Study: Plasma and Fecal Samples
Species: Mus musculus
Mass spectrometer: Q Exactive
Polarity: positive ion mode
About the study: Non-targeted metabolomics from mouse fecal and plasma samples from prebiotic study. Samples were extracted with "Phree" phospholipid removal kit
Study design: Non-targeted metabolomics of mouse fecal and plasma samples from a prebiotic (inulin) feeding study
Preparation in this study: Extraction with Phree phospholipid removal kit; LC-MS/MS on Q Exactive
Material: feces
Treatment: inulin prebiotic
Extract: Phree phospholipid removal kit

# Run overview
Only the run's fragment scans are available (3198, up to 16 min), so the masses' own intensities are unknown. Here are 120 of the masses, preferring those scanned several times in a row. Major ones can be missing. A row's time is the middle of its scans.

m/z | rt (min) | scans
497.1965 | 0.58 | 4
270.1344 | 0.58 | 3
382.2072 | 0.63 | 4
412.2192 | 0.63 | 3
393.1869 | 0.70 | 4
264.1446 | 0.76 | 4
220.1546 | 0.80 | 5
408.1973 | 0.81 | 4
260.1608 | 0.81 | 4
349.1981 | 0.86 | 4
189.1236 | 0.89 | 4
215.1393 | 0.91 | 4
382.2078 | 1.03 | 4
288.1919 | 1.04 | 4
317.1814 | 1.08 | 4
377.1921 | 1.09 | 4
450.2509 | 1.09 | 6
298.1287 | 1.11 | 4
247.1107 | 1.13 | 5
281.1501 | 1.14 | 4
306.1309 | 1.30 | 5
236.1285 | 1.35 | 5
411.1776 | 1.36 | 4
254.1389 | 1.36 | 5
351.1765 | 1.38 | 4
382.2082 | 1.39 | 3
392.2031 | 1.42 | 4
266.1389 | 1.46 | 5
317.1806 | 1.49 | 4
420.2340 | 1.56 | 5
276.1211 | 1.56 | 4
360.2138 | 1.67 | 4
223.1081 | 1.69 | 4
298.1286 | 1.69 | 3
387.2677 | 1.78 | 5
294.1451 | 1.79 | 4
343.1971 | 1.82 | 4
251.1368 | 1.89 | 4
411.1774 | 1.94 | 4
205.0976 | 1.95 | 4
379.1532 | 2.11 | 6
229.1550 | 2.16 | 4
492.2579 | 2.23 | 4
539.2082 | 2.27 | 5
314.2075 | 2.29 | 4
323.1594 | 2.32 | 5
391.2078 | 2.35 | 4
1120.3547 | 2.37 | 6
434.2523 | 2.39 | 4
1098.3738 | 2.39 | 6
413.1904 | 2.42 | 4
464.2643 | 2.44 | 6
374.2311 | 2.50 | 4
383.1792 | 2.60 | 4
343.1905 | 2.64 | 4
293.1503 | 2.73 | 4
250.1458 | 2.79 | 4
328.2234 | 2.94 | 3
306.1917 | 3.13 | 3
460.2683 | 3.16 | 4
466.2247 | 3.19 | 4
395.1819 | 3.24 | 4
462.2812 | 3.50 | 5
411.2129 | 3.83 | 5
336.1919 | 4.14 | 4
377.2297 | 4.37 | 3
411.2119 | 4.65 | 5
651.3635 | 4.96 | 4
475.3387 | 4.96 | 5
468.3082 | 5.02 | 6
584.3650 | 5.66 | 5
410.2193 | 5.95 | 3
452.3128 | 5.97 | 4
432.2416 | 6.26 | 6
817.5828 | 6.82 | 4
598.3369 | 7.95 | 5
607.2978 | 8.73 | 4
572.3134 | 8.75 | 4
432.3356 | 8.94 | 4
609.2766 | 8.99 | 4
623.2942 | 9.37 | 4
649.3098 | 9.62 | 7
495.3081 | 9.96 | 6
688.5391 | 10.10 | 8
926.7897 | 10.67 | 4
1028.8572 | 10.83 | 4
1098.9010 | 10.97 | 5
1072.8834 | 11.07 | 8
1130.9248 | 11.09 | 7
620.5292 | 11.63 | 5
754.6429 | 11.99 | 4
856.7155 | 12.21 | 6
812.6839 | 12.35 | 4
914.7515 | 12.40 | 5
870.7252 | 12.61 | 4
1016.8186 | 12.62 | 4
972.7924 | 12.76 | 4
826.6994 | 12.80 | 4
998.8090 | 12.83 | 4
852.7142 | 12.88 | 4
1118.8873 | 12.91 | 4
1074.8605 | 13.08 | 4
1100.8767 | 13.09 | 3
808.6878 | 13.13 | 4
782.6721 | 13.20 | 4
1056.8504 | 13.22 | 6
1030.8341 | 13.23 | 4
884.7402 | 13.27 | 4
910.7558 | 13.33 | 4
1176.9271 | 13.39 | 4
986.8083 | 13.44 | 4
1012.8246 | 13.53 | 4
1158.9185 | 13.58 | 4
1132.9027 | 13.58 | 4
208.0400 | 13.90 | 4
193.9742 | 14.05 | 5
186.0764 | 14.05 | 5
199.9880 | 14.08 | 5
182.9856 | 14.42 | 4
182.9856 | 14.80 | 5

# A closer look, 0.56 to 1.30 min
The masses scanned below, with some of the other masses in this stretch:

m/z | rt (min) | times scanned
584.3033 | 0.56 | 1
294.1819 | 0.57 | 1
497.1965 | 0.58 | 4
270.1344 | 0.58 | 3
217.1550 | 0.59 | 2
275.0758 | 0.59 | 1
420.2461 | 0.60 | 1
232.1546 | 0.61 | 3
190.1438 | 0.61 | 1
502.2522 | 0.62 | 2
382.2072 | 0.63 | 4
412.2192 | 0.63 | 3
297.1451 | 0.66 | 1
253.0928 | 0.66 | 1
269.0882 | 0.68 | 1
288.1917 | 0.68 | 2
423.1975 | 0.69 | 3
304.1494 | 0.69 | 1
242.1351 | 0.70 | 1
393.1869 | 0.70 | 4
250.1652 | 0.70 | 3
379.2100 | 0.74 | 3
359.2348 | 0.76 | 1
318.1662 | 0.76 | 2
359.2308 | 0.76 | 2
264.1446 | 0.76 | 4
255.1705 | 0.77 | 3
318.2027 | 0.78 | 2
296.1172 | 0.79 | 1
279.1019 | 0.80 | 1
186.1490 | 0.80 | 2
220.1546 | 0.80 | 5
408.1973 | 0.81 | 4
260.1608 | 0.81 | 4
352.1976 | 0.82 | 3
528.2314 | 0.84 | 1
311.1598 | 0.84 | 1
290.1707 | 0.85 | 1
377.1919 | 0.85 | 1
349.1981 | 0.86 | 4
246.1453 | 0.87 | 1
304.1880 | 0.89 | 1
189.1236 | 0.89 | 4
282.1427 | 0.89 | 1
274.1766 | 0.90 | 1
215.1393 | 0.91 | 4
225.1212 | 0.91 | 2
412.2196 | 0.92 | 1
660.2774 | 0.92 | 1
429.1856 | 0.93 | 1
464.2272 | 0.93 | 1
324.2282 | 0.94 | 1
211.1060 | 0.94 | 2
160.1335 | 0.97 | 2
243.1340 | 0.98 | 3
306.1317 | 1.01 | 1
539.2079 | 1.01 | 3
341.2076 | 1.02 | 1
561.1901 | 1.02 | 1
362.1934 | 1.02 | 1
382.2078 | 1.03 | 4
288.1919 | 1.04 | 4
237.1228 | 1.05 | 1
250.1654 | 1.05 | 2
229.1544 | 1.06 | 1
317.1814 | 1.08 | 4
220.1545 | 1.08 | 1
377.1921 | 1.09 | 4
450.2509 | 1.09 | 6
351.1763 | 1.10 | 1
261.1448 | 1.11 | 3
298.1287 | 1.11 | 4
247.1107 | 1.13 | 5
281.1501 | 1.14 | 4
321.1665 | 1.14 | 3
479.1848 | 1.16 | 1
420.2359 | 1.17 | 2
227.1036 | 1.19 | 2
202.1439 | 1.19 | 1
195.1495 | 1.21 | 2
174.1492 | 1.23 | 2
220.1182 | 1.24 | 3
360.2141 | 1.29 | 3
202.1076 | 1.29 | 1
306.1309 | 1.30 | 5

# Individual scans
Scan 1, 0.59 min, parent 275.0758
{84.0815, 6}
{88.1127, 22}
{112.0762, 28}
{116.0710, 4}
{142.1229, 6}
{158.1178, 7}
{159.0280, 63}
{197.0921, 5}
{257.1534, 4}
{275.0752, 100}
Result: [M+Na]+ of C10H12N4O4; best candidate, uncertain: Deoxyinosine, O=c1[nH]cnc2c1ncn2C1CC(O)C(CO)O1. A better scan would help confirm this. (p = 0.51).
Candidates for C10H12N4O4 [M+Na]+, with the chance of each:
  51% Deoxyinosine, O=c1[nH]cnc2c1ncn2C1CC(O)C(CO)O1
  49% something else

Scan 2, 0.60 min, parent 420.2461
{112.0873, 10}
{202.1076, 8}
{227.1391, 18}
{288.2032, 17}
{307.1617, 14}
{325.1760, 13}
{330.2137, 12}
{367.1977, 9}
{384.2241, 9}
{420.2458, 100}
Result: Neutral losses: C5H8O4 to 288.2032. Small ions: 112.0873 C5H10N3+. Tentative formulas, best first: C17H34N5O7+, score 0.43.

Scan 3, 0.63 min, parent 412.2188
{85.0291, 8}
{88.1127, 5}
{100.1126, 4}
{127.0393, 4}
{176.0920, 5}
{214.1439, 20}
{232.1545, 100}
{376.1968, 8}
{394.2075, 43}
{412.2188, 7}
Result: Neutral losses: H2O to 394.2075, C6H12O6 to 232.1545. Fragment formulas: 394.2075 C17H32NO9+, 376.1968 C17H30NO8+, 232.1545 C11H22NO4+, 214.1439 C11H20NO3+, 176.0920 C7H14NO4+, 85.0291 C4H5O2+. Tentative composition C17H34NO10+. (p = 0.56)

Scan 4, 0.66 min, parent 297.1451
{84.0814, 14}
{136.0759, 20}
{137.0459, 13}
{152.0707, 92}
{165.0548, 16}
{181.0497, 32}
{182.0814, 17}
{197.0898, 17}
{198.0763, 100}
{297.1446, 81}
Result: Assigned ions: 198.0763 C9H12NO4+, 152.0707 C8H10NO2+. Tentatively CC(N)C(C)C(=O)NC(Cc1ccc(O)c(O)c1)C(=O)O or a related isomer (C14H20N2O5, [M+H]+). (p = 0.50)

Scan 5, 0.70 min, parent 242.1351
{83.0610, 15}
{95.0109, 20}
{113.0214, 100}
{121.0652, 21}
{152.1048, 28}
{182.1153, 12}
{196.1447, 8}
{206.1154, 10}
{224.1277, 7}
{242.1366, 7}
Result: Neutral losses: C2H4O2 to 182.1153. Peaks explained: 182.1153 C8H17NNaO2+, 152.1048 C7H15NNaO+, 121.0652 C8H9O+, 113.0214 C3H6NaO3+, 95.0109 C3H4NaO2+. Ion C10H21NNaO4+, likely [M+Na]+ of C10H21NO4; structure open. (p = 0.87)

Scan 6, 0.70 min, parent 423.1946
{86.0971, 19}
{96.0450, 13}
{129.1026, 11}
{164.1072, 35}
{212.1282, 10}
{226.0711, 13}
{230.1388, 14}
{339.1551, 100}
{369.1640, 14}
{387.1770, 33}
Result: Neutral losses: 3 H2O to 369.1640. Small ions: 164.1072 C10H14NO+, 129.1026 C6H13N2O+, 96.0450 C5H6NO+, 86.0971 C5H12N+. Commonly read as 86.0971 (leucine or isoleucine immonium), though other structures fit.

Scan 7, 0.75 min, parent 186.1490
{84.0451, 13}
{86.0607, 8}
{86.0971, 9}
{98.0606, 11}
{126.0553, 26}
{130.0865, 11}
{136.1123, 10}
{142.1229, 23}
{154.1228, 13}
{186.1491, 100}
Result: Neutral losses: CH4O to 154.1228, C4H8 to 130.0865. The ion is C10H20NO2+. (p = 0.97)

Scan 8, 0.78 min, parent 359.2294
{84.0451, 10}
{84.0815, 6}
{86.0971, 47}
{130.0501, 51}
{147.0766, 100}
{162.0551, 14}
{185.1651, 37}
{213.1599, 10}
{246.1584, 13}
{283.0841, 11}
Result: Peaks explained: 147.0766 C5H11N2O3+, 130.0501 C5H8NO3+, 86.0971 C5H12N+. Ion C16H31N4O5+, likely [M+H]+ of C16H30N4O5; structure open. (p = 0.94). Class: Polypeptides.
Candidates for C16H30N4O5 [M+H]+, with the chance of each:
  21% Val-Leu-Gln, CC(C)CC(NC(=O)C(N)C(C)C)C(=O)NC(CCC(N)=O)C(=O)O
  12% Val-Ile-Gln, CCC(C)C(NC(=O)C(N)C(C)C)C(=O)NC(CCC(N)=O)C(=O)O
  67% something else

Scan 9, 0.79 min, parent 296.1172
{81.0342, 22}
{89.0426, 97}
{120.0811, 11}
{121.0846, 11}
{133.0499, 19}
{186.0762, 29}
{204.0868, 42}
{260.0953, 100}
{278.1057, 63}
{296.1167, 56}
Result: Neutral losses: 2 H2O to 260.0953. Small ions: 133.0499 C5H9O4+, 120.0811 C8H10N+, 81.0342 C5H5O+.

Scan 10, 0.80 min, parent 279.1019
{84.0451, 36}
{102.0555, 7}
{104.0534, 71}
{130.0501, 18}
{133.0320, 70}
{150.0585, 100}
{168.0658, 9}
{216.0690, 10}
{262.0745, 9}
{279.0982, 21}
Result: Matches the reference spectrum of gamma-Glutamylmethionine. Formula C10H18N2O5S, ion [M+H]+, structure CSCCC(NC(=O)CCC(N)C(=O)O)C(=O)O.

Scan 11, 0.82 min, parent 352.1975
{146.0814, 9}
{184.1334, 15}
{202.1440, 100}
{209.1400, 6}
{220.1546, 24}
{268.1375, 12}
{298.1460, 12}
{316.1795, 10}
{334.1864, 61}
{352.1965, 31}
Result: Assigned product ions: 334.1864 C15H28NO7+, 220.1546 C10H22NO4+, 202.1440 C10H20NO3+, 184.1334 C10H18NO2+, 146.0814 C6H12NO3+. Ion C15H30NO8+, likely [M+H]+ of C15H29NO8; structure open. (p = 0.95)

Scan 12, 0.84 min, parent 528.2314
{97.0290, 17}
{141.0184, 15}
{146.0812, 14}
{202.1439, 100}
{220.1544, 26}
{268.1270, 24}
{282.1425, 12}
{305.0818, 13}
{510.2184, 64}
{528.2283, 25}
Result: Assigned product ions: 510.2184 C21H36NO13+, 220.1544 C10H22NO4+, 202.1439 C10H20NO3+, 97.0290 C5H5O2+. Ion C21H38NO14+, likely [M+H]+ of C21H37NO14; structure open. (p = 0.73)

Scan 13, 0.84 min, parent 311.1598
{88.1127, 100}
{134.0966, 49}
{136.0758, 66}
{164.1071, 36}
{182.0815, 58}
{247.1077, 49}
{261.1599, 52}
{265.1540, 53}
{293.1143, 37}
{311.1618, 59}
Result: Fragments: 265.1540 C14H21N2O3+, 182.0815 C9H12NO3+, 136.0758 C8H10NO+, 88.1127 C5H14N+. Tentative composition C15H23N2O5+. (p = 0.79)

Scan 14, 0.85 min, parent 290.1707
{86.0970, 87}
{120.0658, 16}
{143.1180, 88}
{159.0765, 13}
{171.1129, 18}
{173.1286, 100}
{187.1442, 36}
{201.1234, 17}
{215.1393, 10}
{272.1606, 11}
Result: Assigned ions: 187.1442 C9H19N2O2+, 173.1286 C8H17N2O2+, 143.1180 C7H15N2O+, 86.0970 C5H12N+. Ion C12H24N3O5+, likely [M+H]+ of C12H23N3O5; structure open. (p = 1.00)

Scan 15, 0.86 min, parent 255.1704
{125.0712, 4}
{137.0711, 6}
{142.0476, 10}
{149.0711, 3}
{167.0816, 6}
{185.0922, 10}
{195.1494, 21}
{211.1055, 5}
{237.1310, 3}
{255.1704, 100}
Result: Neutral losses: C2H4O2 to 195.1494. The ion is C13H23N2O3+. A better scan would help confirm this. (p = 0.92)

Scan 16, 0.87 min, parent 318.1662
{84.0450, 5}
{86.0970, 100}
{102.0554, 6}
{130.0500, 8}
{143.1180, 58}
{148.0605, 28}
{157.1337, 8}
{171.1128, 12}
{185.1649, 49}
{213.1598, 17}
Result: Assigned product ions: 185.1649 C10H21N2O+, 148.0605 C5H10NO4+, 143.1180 C7H15N2O+, 86.0970 C5H12N+. Ion C13H24N3O6+, likely [M+H]+ of C13H23N3O6; structure open. (p = 1.00).
Candidates for C13H23N3O6 [M+H]+, with the chance of each:
  10% Leu-Gly-Glu, CC(C)CC(N)C(=O)NCC(=O)NC(CCC(=O)O)C(=O)O
  4% Ile-Gly-Glu, CCC(C)C(N)C(=O)NCC(=O)NC(CCC(=O)O)C(=O)O
  86% something else

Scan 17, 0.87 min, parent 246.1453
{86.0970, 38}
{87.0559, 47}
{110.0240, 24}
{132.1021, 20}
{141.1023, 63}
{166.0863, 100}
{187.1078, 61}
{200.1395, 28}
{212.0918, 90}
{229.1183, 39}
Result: Assigned product ions: 166.0863 C9H12NO2+, 141.1023 C7H13N2O+. Ion C10H20N3O4+, likely [M+H]+ of C10H19N3O4; structure open. (p = 0.99).
Candidates for C10H19N3O4 [M+H]+, with the chance of each:
  18% Asparaginyl-Isoleucine, CCC(C)C(NC(=O)C(N)CC(N)=O)C(=O)O
  4% Asn-Leu, CC(C)CC(NC(=O)C(N)CC(N)=O)C(=O)O
  78% something else

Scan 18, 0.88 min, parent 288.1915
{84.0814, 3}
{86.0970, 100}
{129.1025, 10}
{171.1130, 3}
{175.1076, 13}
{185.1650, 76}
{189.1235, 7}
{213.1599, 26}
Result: Fragment formulas: 213.1599 C11H21N2O2+, 189.1235 C8H17N2O3+, 185.1650 C10H21N2O+, 175.1076 C7H15N2O3+, 129.1025 C6H13N2O+, 86.0970 C5H12N+. Ion C13H26N3O4+, likely [M+H]+ of C13H25N3O4; structure open. (p = 1.00)

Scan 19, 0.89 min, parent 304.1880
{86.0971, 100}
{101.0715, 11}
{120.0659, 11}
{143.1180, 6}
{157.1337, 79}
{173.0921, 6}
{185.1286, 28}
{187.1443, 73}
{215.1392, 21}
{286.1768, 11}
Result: Neutral losses: H2O to 286.1768. Fragment formulas: 157.1337 C8H17N2O+, 86.0971 C5H12N+. Ion C13H26N3O5+, likely [M+H]+ of C13H25N3O5; structure open. (p = 0.97).
Candidates for C13H25N3O5 [M+H]+, with the chance of each:
  23% Ile-Ala-Thr, CCC(C)C(N)C(=O)NC(C)C(=O)NC(C(=O)O)C(C)O
  4% Ile-Thr-Ala, CCC(C)C(N)C(=O)NC(C(=O)NC(C)C(=O)O)C(C)O
  73% something else

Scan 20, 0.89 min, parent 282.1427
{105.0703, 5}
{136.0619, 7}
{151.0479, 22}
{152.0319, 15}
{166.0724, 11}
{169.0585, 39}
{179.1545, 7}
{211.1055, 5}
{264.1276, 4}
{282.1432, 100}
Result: Ion C11H21N3NaO4+, likely [M+Na]+ of C11H21N3O4; structure open. Another ion of the same compound would help confirm this. (p = 0.91)

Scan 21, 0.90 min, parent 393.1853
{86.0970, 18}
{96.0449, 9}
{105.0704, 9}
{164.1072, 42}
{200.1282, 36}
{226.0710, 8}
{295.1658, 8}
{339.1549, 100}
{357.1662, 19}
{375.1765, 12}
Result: Neutral losses: H2O to 375.1765, 3 H2O to 339.1549. Peaks explained: 375.1765 C16H27N2O8+, 357.1662 C16H25N2O7+, 339.1549 C16H23N2O6+, 200.1282 C10H18NO3+, 164.1072 C10H14NO+, 86.0970 C5H12N+. Tentative composition C16H29N2O9+. (p = 0.59).
Candidates for C16H28N2O9 [M+H]+, with the chance of each:
  12% CC(C)CC(NCC1(O)OCC(O)C1O)C(=O)NC(CCC(=O)O)C(=O)O (in silico)
  88% something else

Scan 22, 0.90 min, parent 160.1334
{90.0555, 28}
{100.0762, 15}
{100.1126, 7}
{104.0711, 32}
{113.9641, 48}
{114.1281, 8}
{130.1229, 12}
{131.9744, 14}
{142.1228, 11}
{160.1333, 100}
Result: Neutral losses: H2O to 142.1228, CH2O to 130.1229, CH2O2 to 114.1281, C4H8 to 104.0711. Assigned product ions: 130.1229 C7H16NO+, 104.0711 C4H10NO2+, 100.0762 C5H10NO+, 90.0555 C3H8NO2+. The ion is C8H18NO2+. (p = 1.00)

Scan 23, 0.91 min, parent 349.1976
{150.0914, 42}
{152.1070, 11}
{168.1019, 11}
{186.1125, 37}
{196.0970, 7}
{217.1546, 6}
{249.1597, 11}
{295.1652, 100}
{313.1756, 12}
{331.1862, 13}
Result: Assigned ions: 295.1652 C15H23N2O4+, 186.1125 C9H16NO3+, 150.0914 C9H12NO+. Tentative composition C15H29N2O7+. (p = 0.66)

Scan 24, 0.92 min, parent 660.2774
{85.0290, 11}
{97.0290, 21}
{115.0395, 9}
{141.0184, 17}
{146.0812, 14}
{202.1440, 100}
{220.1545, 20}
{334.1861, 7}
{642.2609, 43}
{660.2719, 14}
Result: Small ions: 146.0812 C6H12NO3+, 115.0395 C5H7O3+, 97.0290 C5H5O2+, 85.0290 C4H5O2+.

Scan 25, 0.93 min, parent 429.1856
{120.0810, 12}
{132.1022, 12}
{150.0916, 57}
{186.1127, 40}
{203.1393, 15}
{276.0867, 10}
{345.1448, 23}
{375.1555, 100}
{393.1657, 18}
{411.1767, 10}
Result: Neutral losses: H2O to 411.1767, 2 H2O to 393.1657, 3 H2O to 375.1555. Small ions: 150.0916 C9H12NO+, 132.1022 C6H14NO2+, 120.0810 C8H10N+. Tentative formulas, best first: C19H29N2O9+, score 0.23.

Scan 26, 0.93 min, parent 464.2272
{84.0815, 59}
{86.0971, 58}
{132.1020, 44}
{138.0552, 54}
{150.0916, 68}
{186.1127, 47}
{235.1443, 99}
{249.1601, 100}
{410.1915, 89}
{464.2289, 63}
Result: Small ions: 150.0916 C9H12NO+, 138.0552 C7H8NO2+, 132.1020 C6H14NO2+, 86.0971 C5H12N+, 84.0815 C5H10N+. Commonly read as 86.0971 (leucine or isoleucine immonium), 84.0815 (lysine or pipecolate immonium), though other structures fit.

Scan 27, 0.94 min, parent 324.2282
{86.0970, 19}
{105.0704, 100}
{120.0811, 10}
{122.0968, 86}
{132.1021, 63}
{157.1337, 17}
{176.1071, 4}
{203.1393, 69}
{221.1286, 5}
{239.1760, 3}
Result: Ion C17H30N3O3+, likely [M+H]+ of C17H29N3O3; structure open. A better scan would help confirm this. (p = 0.89).
Candidates for C17H29N3O3 [M+H]+, with the chance of each:
  6% COc1cc(CCC(=O)NCCCNCCCCN)ccc1O (in silico)
  3% COc1ccc(CCC(=O)NCCCNCCCCN)cc1O (in silico)
  3% COc1cc(CCC(=O)NCCCCNCCCN)ccc1O (in silico)
  88% something else

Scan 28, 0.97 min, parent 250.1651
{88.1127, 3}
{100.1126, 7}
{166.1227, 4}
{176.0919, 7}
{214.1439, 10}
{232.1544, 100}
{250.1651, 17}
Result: Ion C11H24NO5+, likely [M+H]+ of C11H23NO5; structure open. (p = 0.99).
Candidates for C11H23NO5 [M+H]+, with the chance of each:
  9% 3,4,5,6-tetrahydroxy-2-(pentylamino)hexanal, CCCCCNC(C=O)C(O)C(O)C(O)CO
  4% CC(C)CCNCC1OC(O)(CO)C(O)C1O
  3% CC(C)CCNC(C=O)C(O)C(O)C(O)CO (in silico)
  84% something else

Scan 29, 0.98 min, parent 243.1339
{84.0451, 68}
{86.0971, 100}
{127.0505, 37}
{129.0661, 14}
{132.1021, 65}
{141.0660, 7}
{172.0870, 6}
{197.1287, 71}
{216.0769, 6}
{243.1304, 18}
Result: The ion is C11H19N2O4+. (p = 1.00)

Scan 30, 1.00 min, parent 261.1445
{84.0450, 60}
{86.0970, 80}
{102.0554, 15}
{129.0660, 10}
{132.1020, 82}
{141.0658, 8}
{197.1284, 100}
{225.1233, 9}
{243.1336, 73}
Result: Fragments: 243.1336 C11H19N2O4+, 197.1284 C10H17N2O2+, 132.1020 C6H14NO2+, 86.0970 C5H12N+. Ion C11H21N2O5+, likely [M+H]+ of C11H20N2O5; structure open. (p = 0.98). Class: Carboxylic acids and derivatives.
Candidates for C11H20N2O5 [M+H]+, with the chance of each:
  43% glutamylisoleucine, CCC(C)C(NC(=O)C(N)CCC(=O)O)C(=O)O
  3% Glu-Leu, CC(C)CC(NC(=O)C(N)CCC(=O)O)C(=O)O
  3% gamma-Glu-Ile, CCC(C)C(NC(=O)CCC(N)C(=O)O)C(=O)O
  51% something else

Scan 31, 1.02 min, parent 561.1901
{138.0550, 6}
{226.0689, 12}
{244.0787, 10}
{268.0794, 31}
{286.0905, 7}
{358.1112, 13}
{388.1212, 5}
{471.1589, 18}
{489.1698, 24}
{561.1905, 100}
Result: Assigned product ions: 489.1698 C18H30N2NaO12+, 471.1589 C18H28N2NaO11+, 358.1112 C13H21NNaO9+, 268.0794 C10H15NNaO6+, 244.0787 C8H15NNaO6+, 226.0689 C8H13NNaO5+. (NAG)(DAM)-None, CC(=O)NC1C(OC2C(COC(C)=O)OC(O)C(NC(C)=O)C2OC(C)C(=O)O)OC(CO)C(O)C1O or a close isomer (C21H34N2O14, [M+Na]+). (p = 0.91).
Candidates for C21H34N2O14 [M+Na]+, with the chance of each:
  48% (NAG)(DAM)-None, CC(=O)NC1C(OC2C(COC(C)=O)OC(O)C(NC(C)=O)C2OC(C)C(=O)O)OC(CO)C(O)C1O
  7% (DAG)(NAM)-None, CC(=O)NC1C(OC2C(CO)OC(O)C(NC(C)=O)C2OC(C)C(=O)O)OC(COC(C)=O)C(O)C1O
  45% something else

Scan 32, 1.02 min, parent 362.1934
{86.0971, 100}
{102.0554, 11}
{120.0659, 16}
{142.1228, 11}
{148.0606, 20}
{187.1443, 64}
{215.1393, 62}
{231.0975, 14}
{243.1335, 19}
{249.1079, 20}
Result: Fragments: 187.1443 C9H19N2O2+, 86.0971 C5H12N+. Ion C15H28N3O7+, likely [M+H]+ of C15H27N3O7; structure open. (p = 0.97).
Candidates for C15H27N3O7 [M+H]+, with the chance of each:
  12% Leu-Thr-Glu, CC(C)CC(N)C(=O)NC(C(=O)NC(CCC(=O)O)C(=O)O)C(C)O
  9% Ile-Thr-Glu, CCC(C)C(N)C(=O)NC(C(=O)NC(CCC(=O)O)C(=O)O)C(C)O
  79% something else

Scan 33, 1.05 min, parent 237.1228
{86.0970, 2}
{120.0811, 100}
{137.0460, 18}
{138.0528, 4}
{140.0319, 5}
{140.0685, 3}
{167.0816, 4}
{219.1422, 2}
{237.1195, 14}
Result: The ion is C12H17N2O3+. Possibly formed in the source. (p = 0.96)

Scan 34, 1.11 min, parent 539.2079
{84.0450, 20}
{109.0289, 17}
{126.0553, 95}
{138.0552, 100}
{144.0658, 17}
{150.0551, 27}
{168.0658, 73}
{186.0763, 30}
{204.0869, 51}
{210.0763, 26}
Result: Elutes with scan 31, and the two masses fit one molecule, C21H34N2O14, as [M+Na]+ there and [M+H]+ here. Assigned product ions: 138.0552 C7H8NO2+, 126.0553 C6H8NO2+. Level 2: (NAG)(DAM)-None | C21H34N2O14 | [M+H]+ | OC1C(CO)OC(OC2C(COC(C)=O)OC(O)C(NC(C)=O)C2OC(C)C(=O)O)C(NC(C)=O)C1O

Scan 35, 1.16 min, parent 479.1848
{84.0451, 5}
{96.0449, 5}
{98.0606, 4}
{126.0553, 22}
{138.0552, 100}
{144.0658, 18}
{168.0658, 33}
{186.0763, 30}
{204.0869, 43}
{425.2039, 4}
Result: Peaks explained: 204.0869 C8H14NO5+, 186.0763 C8H12NO4+, 168.0658 C8H10NO3+, 144.0658 C6H10NO3+, 138.0552 C7H8NO2+, 126.0553 C6H8NO2+. Likely (NAG)(NAM)-None, CC(=O)NC1C(OC2C(CO)OC(O)C(NC(C)=O)C2OC(C)C(=O)O)OC(CO)C(O)C1O or a close isomer (C19H32N2O13, [M+H-H2O]+). (p = 0.82).
Candidates, with the chance of each:
  43% (NAG)(NAM)-None, CC(=O)NC1C(OC2C(CO)OC(O)C(NC(C)=O)C2OC(C)C(=O)O)OC(CO)C(O)C1O as [M+H-H2O]+
  7% (NAG)(anNAM)-None, CC(=O)NC1C(OC2C3COC(O3)C(NC(C)=O)C2OC(C)C(=O)O)OC(CO)C(O)C1O as [M+H]+
  7% beta-MurNAc-(1->4)-GlcpNAc, CC(=O)NC1C(O)OC(CO)C(OC2OC(CO)C(O)C(OC(C)C(=O)O)C2NC(C)=O)C1O as [M+H-H2O]+
  3% CC(=O)NC1C(OC(=O)C(C)OC2C(O)C(CO)OC(O)C2NC(C)=O)OC(CO)C(O)C1O as [M+H-H2O]+
  40% something else

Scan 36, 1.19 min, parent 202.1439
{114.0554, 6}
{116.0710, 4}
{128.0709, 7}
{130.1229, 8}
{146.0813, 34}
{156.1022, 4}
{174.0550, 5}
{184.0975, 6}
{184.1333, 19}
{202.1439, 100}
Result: Fragments: 184.1333 C10H18NO2+, 146.0813 C6H12NO3+, 130.1229 C7H16NO+, 128.0709 C6H10NO2+. The ion is C10H20NO3+. (p = 0.99)

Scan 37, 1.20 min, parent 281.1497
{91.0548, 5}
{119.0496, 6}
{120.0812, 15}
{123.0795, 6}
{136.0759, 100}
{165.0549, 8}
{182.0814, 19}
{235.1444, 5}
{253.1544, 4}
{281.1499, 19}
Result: Fragments: 182.0814 C9H12NO3+, 165.0549 C9H9O3+, 136.0759 C8H10NO+, 120.0812 C8H10N+. The ion is C14H21N2O4+. (p = 1.00)

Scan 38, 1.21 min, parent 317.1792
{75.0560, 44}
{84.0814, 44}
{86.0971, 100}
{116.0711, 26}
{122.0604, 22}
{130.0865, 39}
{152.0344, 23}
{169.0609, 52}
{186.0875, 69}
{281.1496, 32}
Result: Small ions: 130.0865 C6H12NO2+, 116.0711 C5H10NO2+, 86.0971 C5H12N+, 84.0814 C5H10N+, 75.0560 C2H7N2O+. Commonly read as 86.0971 (leucine or isoleucine immonium), 84.0814 (lysine or pipecolate immonium), though other structures fit.

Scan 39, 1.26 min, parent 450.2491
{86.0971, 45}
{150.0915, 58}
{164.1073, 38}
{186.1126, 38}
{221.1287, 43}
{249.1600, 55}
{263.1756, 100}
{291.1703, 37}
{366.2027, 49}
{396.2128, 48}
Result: Small ions: 164.1073 C10H14NO+, 150.0915 C9H12NO+, 86.0971 C5H12N+. Commonly read as 86.0971 (leucine or isoleucine immonium), though other structures fit.

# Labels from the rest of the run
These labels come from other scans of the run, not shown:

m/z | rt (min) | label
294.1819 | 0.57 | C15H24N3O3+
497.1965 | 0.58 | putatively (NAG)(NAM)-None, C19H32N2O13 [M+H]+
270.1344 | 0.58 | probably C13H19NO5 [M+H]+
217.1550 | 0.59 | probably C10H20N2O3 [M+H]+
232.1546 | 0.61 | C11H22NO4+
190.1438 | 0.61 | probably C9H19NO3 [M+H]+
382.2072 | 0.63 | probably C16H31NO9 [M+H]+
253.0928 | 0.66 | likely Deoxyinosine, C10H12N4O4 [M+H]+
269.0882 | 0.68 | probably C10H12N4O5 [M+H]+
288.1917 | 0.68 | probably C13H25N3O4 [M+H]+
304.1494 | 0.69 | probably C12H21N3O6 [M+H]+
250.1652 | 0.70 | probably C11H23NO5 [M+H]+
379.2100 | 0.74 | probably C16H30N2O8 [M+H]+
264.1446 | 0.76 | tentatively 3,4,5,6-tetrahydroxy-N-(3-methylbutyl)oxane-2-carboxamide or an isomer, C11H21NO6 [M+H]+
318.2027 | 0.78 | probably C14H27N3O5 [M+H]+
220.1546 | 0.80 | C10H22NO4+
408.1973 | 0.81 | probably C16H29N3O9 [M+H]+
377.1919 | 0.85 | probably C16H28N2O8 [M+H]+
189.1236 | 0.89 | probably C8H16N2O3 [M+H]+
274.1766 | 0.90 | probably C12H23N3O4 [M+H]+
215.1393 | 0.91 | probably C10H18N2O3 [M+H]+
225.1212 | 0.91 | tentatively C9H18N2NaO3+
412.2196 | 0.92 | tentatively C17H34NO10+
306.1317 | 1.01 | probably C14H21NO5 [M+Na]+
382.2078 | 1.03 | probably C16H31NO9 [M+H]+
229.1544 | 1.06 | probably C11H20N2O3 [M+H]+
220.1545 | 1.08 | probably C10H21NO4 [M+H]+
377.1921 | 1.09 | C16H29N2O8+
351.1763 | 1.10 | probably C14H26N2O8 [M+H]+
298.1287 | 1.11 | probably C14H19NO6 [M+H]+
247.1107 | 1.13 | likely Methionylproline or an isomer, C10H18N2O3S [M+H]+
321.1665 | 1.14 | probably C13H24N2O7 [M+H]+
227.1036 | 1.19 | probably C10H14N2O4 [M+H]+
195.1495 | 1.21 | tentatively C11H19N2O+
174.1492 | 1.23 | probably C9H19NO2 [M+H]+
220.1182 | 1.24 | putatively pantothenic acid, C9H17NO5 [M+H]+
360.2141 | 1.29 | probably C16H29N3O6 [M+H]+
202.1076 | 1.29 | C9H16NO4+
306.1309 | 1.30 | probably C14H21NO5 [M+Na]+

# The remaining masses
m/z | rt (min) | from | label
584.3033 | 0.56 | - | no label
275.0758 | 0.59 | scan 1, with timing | probably [M+Na]+ of the molecule that gives 253.0928 (likely Deoxyinosine)
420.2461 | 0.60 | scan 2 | no label
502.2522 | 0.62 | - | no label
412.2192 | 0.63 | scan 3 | tentatively C17H34NO10+
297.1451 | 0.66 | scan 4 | tentatively CC(N)C(C)C(=O)NC(Cc1ccc(O)c(O)c1)C(=O)O or an isomer, C14H20N2O5 [M+H]+
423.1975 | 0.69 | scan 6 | no label
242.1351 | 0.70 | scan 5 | probably C10H21NO4 [M+Na]+
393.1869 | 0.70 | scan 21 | tentatively C16H29N2O9+
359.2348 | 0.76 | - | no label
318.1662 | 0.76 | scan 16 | probably C13H23N3O6 [M+H]+
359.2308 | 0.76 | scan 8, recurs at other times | probably C16H30N4O5 [M+H]+ (perhaps background, or a peak's tail)
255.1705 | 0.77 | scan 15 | probably C13H23N2O3+
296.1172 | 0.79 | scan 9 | no label
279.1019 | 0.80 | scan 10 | putatively gamma-Glutamylmethionine, C10H18N2O5S [M+H]+
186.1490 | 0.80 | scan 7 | C10H20NO2+
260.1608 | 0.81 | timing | probably [M+H]+ of the molecule that gives 282.1427 (C11H21N3O4)
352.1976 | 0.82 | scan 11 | probably C15H29NO8 [M+H]+
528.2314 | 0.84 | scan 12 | probably C21H37NO14 [M+H]+
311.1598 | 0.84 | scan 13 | tentatively C15H23N2O5+
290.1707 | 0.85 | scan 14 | probably C12H23N3O5 [M+H]+
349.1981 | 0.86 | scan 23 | tentatively C15H29N2O7+
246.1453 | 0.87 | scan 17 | probably C10H19N3O4 [M+H]+
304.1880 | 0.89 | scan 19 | probably C13H25N3O5 [M+H]+
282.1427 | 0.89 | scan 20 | probably C11H21N3O4 [M+Na]+
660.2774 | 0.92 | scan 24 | no label
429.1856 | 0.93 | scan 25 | no label
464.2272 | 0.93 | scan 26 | no label
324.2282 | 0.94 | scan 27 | probably C17H29N3O3 [M+H]+
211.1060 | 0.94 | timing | probably [M+Na]+ of the molecule that gives 189.1236 (C8H16N2O3)
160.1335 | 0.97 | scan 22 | C8H18NO2+
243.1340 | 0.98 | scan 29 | C11H19N2O4+
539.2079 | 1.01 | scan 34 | putatively (NAG)(DAM)-None, C21H34N2O14 [M+H]+
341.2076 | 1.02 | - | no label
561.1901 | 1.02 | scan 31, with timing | probably [M+Na]+ of the molecule that gives 539.2079 (putatively (NAG)(DAM)-None)
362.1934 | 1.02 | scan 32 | probably C15H27N3O7 [M+H]+
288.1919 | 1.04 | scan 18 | probably C13H25N3O4 [M+H]+
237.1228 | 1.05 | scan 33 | probably C12H17N2O3+
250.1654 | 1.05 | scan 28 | probably C11H23NO5 [M+H]+
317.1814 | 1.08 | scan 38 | no label
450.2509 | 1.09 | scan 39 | no label
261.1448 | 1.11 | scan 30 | probably C11H20N2O5 [M+H]+
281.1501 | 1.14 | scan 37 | C14H21N2O4+
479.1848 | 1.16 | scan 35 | likely (NAG)(NAM)-None or an isomer, C19H32N2O13 [M+H-H2O]+
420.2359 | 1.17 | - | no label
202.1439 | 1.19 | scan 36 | C10H20NO3+

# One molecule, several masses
- At 0.66 min, 2 masses probably come from one molecule, likely Deoxyinosine (C10H12N4O4): 253.0928 [M+H]+ and 275.0758 [M+Na]+.
- At 0.89 min, 2 masses probably come from one molecule, C8H16N2O3: 189.1236 [M+H]+ and 211.1060 [M+Na]+.
- At 0.89 min, 2 masses probably come from one molecule, C11H21N3O4: 282.1427 [M+Na]+ and 260.1608 [M+H]+.
- At 1.01 min, 2 masses probably come from one molecule, putatively (NAG)(DAM)-None (C21H34N2O14): 539.2079 [M+H]+ and 561.1901 [M+Na]+.